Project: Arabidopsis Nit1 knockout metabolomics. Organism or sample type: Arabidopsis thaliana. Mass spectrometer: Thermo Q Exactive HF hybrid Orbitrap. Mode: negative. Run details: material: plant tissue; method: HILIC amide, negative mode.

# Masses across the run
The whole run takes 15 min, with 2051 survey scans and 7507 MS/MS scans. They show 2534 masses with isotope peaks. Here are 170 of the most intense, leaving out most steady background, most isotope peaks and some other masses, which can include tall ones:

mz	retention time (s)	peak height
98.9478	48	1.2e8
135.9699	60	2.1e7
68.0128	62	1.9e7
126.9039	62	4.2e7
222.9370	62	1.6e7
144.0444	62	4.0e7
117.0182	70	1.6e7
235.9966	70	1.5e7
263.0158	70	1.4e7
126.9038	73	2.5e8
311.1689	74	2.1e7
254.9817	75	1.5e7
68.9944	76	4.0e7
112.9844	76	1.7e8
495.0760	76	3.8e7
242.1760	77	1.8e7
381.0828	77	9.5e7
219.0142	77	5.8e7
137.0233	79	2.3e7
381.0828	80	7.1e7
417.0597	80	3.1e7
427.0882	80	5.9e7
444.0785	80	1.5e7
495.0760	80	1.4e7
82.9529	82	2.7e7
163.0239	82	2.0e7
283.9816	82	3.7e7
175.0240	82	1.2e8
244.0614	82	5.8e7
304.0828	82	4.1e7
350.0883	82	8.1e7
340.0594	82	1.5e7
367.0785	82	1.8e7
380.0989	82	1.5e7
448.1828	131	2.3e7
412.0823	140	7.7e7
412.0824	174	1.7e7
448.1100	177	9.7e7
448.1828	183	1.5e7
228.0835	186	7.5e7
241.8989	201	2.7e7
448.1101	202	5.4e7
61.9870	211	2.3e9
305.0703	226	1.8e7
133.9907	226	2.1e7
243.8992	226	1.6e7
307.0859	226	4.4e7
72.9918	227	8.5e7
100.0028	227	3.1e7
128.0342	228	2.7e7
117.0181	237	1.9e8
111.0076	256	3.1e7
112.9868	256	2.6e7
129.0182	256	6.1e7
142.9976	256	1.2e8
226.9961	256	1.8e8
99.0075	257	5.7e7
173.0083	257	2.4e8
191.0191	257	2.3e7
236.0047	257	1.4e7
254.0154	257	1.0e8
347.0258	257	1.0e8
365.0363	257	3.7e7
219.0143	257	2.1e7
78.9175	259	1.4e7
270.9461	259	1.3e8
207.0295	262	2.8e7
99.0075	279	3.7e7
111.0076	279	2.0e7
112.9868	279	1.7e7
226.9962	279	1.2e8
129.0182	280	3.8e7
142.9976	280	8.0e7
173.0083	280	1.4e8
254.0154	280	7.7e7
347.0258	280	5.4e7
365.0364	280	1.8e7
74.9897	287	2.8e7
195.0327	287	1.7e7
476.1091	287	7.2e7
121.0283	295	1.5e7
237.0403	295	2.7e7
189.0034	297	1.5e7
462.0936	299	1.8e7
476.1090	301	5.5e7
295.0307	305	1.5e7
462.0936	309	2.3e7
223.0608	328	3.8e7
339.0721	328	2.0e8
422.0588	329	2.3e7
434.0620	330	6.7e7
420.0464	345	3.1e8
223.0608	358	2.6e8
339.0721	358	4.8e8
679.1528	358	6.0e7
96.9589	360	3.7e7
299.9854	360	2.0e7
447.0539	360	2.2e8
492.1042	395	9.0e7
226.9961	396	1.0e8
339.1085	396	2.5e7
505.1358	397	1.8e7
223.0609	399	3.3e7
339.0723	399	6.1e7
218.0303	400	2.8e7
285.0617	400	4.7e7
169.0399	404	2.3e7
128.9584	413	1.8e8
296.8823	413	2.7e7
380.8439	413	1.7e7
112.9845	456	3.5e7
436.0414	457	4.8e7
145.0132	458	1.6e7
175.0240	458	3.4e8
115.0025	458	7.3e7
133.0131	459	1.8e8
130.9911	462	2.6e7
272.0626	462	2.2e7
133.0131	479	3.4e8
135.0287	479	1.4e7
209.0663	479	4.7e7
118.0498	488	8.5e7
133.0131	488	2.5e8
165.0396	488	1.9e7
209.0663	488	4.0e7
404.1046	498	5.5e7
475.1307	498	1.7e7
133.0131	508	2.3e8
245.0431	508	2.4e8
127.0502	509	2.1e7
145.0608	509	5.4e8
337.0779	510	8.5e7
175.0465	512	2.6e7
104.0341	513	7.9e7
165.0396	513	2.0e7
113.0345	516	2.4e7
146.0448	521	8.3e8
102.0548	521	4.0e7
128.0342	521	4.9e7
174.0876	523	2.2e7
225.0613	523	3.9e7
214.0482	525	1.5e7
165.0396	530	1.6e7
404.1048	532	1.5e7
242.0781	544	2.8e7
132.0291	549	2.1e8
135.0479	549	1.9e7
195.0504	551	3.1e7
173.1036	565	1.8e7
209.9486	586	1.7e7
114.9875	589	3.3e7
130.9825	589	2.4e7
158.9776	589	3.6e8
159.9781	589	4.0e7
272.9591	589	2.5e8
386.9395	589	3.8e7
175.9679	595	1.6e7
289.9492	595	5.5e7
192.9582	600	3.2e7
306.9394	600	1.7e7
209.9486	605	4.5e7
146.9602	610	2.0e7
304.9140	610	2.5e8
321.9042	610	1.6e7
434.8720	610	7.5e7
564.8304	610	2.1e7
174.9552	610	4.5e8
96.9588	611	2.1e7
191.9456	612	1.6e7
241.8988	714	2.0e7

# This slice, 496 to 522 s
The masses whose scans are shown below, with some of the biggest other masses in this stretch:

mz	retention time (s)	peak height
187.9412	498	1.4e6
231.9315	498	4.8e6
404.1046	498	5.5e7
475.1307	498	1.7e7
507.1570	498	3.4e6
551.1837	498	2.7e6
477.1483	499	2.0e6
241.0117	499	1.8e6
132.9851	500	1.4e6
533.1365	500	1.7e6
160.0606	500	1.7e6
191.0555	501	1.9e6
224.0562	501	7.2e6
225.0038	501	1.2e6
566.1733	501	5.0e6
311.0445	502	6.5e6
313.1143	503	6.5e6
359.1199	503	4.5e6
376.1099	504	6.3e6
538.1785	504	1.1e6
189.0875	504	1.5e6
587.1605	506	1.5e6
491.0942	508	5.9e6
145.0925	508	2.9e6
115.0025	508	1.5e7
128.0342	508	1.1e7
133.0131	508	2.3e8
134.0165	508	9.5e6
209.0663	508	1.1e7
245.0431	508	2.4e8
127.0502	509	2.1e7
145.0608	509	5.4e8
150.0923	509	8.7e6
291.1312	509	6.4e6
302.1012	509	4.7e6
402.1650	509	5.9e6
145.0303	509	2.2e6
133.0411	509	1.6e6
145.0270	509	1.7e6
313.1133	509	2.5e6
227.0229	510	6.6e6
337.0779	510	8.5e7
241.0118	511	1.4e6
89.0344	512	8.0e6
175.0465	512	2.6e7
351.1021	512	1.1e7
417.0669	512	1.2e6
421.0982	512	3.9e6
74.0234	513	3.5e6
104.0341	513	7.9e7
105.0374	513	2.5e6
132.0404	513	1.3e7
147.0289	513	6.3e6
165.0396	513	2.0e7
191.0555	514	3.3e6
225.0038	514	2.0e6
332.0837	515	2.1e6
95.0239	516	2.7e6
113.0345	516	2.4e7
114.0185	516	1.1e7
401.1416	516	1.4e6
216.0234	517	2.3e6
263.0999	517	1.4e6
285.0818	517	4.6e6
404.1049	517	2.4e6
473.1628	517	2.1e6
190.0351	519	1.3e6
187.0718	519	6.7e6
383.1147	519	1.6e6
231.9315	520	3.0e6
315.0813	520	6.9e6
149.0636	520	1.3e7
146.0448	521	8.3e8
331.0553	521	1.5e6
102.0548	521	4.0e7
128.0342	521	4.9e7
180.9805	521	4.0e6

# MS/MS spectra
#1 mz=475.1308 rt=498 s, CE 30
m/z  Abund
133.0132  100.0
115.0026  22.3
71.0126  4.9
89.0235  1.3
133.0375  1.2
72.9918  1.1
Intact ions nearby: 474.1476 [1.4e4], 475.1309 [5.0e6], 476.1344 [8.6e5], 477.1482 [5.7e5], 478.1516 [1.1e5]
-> Ion formula probably C16H27O16-. (p = 0.51)

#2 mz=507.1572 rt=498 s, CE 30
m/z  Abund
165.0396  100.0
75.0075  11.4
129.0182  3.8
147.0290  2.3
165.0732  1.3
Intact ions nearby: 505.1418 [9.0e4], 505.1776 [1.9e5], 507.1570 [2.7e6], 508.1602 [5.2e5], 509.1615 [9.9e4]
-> Low-mass fragments fit 75.0075 C2H3O3-. Ranked ion formulas (unconfirmed): C18H27N4O13- 0.21; C21H31O12S- 0.08. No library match.

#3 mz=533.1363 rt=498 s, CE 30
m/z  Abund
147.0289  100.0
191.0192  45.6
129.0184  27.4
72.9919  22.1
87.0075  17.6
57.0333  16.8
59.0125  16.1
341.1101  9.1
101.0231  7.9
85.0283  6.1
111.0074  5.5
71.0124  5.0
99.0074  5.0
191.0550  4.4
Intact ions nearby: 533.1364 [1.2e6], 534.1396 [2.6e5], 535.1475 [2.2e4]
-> C18H29O18-; most likely C18H30O18 as [M-H]-. No structure assigned. (p = 0.86)

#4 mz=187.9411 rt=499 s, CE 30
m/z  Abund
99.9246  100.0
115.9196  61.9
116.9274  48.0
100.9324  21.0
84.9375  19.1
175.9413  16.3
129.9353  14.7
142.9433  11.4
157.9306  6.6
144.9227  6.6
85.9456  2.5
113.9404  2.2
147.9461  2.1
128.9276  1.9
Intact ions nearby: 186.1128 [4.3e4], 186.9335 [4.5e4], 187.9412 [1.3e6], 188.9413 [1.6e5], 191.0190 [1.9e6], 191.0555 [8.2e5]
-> Reads as inorganic or metal-containing ion. (p = 0.80)

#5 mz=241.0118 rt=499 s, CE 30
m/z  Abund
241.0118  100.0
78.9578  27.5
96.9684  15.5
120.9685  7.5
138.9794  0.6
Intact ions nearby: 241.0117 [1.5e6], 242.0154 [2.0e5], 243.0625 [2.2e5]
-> C6H10O8P-; most likely C6H11O8P as [M-H]-. No structure assigned. (p = 0.99).
Ranked candidates for C6H11O8P [M-H]-: O=P1(O)OC2OC(C(O)CO)C(O)C2O1 0.16 | Inositol cyclic phosphate, O=P1(O)OC2C(O)C(O)C(O)C(O)C2O1 0.10 | O=P1(O)OC2OC(CO)C(O)C(O)C2O1 0.06 | something else 0.68

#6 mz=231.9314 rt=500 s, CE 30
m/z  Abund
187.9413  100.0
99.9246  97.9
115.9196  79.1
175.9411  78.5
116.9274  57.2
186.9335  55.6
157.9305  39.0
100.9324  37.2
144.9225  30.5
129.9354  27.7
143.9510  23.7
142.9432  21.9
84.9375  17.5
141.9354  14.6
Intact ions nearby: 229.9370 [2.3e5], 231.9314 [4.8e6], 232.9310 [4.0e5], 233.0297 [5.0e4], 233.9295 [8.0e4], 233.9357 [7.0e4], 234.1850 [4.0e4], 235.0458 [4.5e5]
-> Reads as inorganic or metal-containing ion. (p = 0.80)

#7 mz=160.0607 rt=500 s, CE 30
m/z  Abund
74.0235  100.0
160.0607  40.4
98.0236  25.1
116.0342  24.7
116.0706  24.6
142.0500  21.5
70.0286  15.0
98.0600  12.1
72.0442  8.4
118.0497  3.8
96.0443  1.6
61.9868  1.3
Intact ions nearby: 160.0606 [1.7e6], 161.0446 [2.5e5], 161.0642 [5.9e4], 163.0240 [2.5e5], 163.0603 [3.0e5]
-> C6H11NO4, [M-H]-: C(N=C(C)O)(C(=O)O)C(C)O or an isomer (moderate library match).

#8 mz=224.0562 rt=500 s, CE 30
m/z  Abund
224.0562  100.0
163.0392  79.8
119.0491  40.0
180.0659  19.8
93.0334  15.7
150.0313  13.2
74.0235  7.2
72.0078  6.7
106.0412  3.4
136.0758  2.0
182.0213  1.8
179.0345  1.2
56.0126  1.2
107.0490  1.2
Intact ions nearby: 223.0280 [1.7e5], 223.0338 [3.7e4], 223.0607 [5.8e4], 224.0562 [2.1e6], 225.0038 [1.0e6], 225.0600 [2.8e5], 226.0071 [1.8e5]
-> Composition C10H10NO5-; not identified further. (p = 1.00) Likely class: Carboxylic acids and derivatives.

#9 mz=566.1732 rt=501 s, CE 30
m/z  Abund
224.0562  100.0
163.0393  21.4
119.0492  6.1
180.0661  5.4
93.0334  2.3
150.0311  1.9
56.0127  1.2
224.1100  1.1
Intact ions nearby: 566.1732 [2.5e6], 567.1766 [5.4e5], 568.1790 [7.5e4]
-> No formula scored well. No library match.

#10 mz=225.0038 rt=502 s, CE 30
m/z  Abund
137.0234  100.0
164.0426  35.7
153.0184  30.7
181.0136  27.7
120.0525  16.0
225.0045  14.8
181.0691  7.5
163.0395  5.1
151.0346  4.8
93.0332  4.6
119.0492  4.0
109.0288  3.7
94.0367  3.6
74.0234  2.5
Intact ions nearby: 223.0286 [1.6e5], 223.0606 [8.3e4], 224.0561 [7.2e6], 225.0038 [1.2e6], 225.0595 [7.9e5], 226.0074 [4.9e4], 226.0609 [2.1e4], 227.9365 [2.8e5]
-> C9H5O7-; most likely C9H6O7 as [M-H]-. No structure assigned. (p = 0.97)

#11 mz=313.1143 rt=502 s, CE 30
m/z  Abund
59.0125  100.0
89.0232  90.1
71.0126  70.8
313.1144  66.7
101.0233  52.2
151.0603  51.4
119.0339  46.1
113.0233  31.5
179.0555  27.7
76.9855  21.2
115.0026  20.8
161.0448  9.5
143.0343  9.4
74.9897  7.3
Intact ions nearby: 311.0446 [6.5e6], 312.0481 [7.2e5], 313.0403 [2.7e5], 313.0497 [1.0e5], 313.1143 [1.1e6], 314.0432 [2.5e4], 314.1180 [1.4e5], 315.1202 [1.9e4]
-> Losses from the precursor: C6H10O5 to 151.0603. Low-mass fragments fit 113.0233 C5H5O3-, 101.0233 C4H5O3-, 89.0232 C3H5O3-, 71.0126 C3H3O2-, 59.0125 C2H3O2-. Possible markers: 113.0233 (hexuronic acid or hexose fragment), 89.0232 (lactate). Ranked ion formulas (unconfirmed): C11H21O10- 0.87; C12H17N4O6- 0.11. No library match.

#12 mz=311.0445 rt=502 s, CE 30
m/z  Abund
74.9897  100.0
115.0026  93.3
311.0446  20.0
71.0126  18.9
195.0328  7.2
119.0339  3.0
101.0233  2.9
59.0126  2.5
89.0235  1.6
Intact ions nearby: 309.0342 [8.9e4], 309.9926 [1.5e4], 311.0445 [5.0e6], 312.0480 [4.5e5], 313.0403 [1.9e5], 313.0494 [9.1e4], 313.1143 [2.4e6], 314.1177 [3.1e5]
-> C10H15O9S-; most likely C10H16O9S as [M-H]-. No structure assigned. (p = 0.97).
Ranked candidates for C10H16O9S [M-H]-: O=C(O)CC(SC1OC(CO)C(O)C(O)C1O)C(=O)O (in silico) 0.22 | something else 0.78

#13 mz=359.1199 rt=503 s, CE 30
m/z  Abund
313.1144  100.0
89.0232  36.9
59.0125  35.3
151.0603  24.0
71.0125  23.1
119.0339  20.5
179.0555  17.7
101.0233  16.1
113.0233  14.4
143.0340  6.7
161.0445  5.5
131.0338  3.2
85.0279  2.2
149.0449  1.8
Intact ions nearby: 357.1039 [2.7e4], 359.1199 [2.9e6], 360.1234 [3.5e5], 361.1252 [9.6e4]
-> Losses from the precursor: C6H12O6 to 179.0555. Composition C12H23O12-; not identified further. (p = 0.98)

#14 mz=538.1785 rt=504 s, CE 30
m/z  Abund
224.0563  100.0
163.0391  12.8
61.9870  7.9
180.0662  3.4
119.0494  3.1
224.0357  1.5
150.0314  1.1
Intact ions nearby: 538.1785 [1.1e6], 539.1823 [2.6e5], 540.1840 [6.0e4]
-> No formula scored well. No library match.

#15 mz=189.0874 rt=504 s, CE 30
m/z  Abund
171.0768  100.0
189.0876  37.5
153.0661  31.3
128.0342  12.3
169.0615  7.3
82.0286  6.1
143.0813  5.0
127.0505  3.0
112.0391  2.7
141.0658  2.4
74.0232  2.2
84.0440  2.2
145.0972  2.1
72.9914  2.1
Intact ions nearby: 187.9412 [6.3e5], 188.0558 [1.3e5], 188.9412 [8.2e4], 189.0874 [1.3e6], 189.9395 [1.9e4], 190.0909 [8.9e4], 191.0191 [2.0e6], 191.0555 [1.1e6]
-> Composition C7H13N2O4-; not identified further. (p = 1.00) Likely class: Carboxylic acids and derivatives.

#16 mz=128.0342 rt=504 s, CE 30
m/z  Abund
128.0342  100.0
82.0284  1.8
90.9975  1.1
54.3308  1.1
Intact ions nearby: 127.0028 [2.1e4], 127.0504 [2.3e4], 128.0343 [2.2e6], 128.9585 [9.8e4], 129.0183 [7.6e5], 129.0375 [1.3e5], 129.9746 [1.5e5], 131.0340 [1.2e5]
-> Losses from the precursor: CH2O2 to 82.0284. Ion formula probably C5H6NO3-. A better scan would help confirm this.

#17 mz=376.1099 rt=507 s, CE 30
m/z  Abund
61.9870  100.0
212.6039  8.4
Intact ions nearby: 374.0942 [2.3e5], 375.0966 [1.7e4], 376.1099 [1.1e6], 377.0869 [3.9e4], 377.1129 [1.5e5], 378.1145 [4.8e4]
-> Comes out with scan 13, and together they fit one molecule, C11H22O10, as [M+HCOO]- there and [M+NO3]- here. So this ion is probably C11H22NO13-.

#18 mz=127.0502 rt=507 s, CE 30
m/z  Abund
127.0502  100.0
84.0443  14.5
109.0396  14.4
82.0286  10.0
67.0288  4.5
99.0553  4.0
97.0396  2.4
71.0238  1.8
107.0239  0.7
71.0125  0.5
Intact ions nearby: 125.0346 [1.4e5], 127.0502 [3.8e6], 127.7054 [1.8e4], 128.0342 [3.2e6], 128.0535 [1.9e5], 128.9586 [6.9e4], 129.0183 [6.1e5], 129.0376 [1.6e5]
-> Composition C5H7N2O2-; not identified further. (p = 1.00)

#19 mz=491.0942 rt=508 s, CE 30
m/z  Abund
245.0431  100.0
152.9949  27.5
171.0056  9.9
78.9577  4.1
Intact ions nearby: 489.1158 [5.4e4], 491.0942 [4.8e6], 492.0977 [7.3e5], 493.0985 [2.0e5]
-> Ion formula probably C12H29O16P2-.

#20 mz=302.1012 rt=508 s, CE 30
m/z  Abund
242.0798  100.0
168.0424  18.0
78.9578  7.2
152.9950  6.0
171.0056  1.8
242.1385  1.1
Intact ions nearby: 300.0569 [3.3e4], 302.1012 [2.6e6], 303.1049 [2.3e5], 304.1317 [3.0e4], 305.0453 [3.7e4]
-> Composition C9H21NO8P-; not identified further.

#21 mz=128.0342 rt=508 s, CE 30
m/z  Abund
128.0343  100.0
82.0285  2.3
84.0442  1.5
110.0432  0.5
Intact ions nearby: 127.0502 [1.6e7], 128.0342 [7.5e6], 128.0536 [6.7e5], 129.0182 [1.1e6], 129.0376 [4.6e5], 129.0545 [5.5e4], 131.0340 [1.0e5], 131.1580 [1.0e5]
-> Composition C5H6NO3-; not identified further. (p = 0.92)

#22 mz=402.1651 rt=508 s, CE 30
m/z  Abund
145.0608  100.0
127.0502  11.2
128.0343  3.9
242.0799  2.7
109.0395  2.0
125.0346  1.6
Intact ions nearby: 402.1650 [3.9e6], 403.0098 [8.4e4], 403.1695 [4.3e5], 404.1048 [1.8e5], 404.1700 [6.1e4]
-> Ranked ion formulas (unconfirmed): C20H24N3O6- 0.09. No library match.

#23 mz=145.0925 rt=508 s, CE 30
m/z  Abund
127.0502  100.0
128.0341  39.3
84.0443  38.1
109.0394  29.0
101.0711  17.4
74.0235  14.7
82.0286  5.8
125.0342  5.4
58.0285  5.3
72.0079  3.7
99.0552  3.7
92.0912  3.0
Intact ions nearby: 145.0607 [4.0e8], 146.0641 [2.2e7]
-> No formula scored well. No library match. The spectrum may be mixed.

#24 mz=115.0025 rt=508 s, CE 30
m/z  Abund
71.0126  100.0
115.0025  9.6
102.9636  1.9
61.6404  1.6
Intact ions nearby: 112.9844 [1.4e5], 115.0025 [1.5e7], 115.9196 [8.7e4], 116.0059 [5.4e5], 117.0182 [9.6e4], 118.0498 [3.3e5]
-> Losses from the precursor: CO2 to 71.0126. C4H3O4-; most likely C4H4O4 as [M-H]-. No structure assigned. (p = 0.83).
Ranked candidates for C4H4O4 [M-H]-: Fumaric acid, O=C(O)C=CC(=O)O 0.15 | something else 0.85

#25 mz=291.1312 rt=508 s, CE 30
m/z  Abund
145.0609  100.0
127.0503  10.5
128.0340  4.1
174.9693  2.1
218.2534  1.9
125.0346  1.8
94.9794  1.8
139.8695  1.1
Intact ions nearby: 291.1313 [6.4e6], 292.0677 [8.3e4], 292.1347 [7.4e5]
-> Composition C10H19N4O6-; not identified further. (p = 1.00) Likely class: Carboxylic acids and derivatives.

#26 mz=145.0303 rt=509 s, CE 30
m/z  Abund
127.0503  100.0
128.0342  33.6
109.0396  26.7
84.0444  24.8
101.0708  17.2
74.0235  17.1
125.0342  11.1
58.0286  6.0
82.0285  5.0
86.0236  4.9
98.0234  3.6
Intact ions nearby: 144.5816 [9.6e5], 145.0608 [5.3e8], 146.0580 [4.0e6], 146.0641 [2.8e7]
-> Low-mass fragments fit 84.0444 C4H6NO-. No formula scored well. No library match. The spectrum may be mixed.

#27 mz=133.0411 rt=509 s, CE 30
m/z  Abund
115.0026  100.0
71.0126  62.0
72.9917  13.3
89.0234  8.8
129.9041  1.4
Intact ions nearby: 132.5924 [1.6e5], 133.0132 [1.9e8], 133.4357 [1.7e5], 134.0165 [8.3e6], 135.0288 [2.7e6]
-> No formula scored well. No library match. The spectrum may be mixed.

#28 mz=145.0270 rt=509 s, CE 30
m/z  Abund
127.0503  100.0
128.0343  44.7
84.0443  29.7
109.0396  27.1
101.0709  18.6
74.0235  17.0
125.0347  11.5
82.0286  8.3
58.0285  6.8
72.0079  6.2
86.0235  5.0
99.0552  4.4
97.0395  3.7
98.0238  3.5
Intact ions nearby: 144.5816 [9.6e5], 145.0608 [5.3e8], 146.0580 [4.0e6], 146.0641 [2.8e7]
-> Low-mass fragments fit 84.0443 C4H6NO-. No formula scored well. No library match. The spectrum may be mixed.

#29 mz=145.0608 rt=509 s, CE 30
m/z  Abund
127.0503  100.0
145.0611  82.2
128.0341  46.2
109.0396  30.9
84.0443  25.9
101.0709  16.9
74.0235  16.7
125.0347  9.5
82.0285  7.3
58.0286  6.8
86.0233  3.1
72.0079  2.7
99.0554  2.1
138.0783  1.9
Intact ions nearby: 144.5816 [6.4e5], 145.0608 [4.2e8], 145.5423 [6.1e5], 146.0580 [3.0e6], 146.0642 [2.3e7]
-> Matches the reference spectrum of Glutamine. Formula C5H10N2O3, ion [M-H]-, structure NC(=O)CCC(N)C(=O)O. The spectrum does not separate it from Ala-gly (CC(N)C(=O)NCC(=O)O).

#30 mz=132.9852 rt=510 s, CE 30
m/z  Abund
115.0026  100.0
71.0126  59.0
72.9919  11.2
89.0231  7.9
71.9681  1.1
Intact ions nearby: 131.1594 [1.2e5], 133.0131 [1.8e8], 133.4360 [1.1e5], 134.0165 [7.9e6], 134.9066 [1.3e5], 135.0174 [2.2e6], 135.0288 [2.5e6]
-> No formula scored well. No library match. The spectrum may be mixed.

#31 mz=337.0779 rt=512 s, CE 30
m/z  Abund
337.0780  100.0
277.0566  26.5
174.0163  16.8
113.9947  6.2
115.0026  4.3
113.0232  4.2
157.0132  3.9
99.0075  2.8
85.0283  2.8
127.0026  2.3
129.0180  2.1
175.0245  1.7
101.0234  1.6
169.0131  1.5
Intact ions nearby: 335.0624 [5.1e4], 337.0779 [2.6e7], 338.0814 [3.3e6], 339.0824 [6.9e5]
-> Losses from the precursor: C6H12O6 to 157.0132. Low-mass fragments fit 127.0026 C5H3O4-, 115.0026 C4H3O4-, 113.0232 C5H5O3-, 99.0075 C4H3O3-, 85.0283 C4H5O2-. Possible markers: 113.0232 (hexuronic acid or hexose fragment). Ranked ion formulas (unconfirmed): C13H13N4O7- 0.23; C13H21O6S2- 0.12. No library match.

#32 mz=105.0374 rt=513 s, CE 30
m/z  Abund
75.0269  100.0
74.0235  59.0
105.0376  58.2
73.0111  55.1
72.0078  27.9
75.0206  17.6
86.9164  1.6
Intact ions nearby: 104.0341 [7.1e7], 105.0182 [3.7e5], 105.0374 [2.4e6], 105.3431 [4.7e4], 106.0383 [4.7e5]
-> Losses from the precursor: CH2O to 75.0269, CH4O to 73.0111. No formula scored well. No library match.

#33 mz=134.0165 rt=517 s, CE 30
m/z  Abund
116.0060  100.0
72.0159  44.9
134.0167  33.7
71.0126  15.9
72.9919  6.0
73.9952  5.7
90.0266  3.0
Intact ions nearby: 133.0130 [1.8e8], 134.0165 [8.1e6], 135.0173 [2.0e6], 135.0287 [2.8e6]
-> Losses from the precursor: H2O to 116.0060. No formula scored well. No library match.

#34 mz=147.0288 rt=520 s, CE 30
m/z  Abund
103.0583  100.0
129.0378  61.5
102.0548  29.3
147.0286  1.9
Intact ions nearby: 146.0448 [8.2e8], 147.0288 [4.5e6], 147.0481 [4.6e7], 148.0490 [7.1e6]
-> Composition C5H7O5-; not identified further. Some main peaks are unassigned, so the spectrum may be mixed. The spectrum may be mixed.

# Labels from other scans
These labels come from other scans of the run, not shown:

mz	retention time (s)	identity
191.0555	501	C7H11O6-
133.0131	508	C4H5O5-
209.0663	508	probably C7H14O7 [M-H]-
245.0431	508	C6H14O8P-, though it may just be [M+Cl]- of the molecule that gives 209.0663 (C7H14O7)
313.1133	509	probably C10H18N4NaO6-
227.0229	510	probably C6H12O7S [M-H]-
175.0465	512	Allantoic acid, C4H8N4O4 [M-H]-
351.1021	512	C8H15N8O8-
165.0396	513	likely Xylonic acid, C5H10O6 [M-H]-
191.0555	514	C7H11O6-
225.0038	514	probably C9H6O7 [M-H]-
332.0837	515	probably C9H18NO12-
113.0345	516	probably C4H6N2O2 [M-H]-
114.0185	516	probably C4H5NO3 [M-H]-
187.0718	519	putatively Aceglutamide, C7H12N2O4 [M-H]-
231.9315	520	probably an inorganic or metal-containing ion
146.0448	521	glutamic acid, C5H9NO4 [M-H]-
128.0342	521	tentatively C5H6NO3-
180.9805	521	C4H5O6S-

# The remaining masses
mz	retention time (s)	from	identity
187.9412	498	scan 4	probably an inorganic or metal-containing ion
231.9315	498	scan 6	probably an inorganic or metal-containing ion
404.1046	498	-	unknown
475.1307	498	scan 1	tentatively C16H27O16-
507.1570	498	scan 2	unknown
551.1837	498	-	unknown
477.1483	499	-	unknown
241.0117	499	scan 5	probably C6H11O8P [M-H]-
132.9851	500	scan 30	unknown
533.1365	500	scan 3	probably C18H30O18 [M-H]-
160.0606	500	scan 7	tentatively CC(O)=NC(C(=O)O)C(C)O or an isomer, C6H11NO4 [M-H]-
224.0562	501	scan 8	C10H10NO5-
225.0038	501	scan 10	probably C9H6O7 [M-H]-
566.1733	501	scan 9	unknown
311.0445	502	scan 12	probably C10H16O9S [M-H]-
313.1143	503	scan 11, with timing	probably [M-H]- of the molecule that gives 359.1199 (C11H22O10)
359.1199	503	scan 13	C12H23O12-, which with 313.1143 and 376.1099 fits [M+HCOO]- of C11H22O10
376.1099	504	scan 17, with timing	probably [M+NO3]- of the molecule that gives 359.1199 (C11H22O10)
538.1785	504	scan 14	unknown
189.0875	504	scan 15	C7H13N2O4-
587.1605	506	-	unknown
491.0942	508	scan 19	tentatively C12H29O16P2-
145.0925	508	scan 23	unknown
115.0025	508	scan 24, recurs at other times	probably C4H4O4 [M-H]- (perhaps background, or a peak's tail)
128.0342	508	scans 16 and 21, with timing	C5H6NO3-, probably an in-source fragment of the molecule that gives 145.0608 (putatively Glutamine or an isomer)
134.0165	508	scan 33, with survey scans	probably an isotope peak of 133.0131
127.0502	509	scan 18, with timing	C5H7N2O2-, probably an in-source fragment of the molecule that gives 145.0608 (putatively Glutamine or an isomer)
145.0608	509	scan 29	putatively Glutamine or an isomer, C5H10N2O3 [M-H]-
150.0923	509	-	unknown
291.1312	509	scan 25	C10H19N4O6-
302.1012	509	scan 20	probably C9H21NO8P-
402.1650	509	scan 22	unknown
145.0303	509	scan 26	unknown
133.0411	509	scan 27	unknown
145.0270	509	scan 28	unknown
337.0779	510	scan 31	unknown
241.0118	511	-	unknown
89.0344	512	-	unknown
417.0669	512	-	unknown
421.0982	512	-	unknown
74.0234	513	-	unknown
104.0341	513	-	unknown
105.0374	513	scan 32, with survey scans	probably an isotope peak of 104.0341
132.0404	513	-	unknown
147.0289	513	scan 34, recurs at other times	probably C5H7O5- (the spectrum may be mixed) (perhaps background, or a peak's tail)
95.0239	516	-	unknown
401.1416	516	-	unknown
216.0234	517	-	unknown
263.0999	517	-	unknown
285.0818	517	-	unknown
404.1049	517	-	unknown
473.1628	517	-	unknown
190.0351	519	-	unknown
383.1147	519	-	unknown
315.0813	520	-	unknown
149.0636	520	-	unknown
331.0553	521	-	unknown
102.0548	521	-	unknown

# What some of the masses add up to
- At 503 s, 3 masses probably come from one molecule, C11H22O10: 359.1199 [M+HCOO]-, 313.1143 [M-H]- and 376.1099 [M+NO3]-.
- At 509 s, 3 masses probably come from one molecule, putatively Glutamine or an isomer (C5H10N2O3): 145.0608 [M-H]-, 127.0502 fragment and 128.0342 fragment.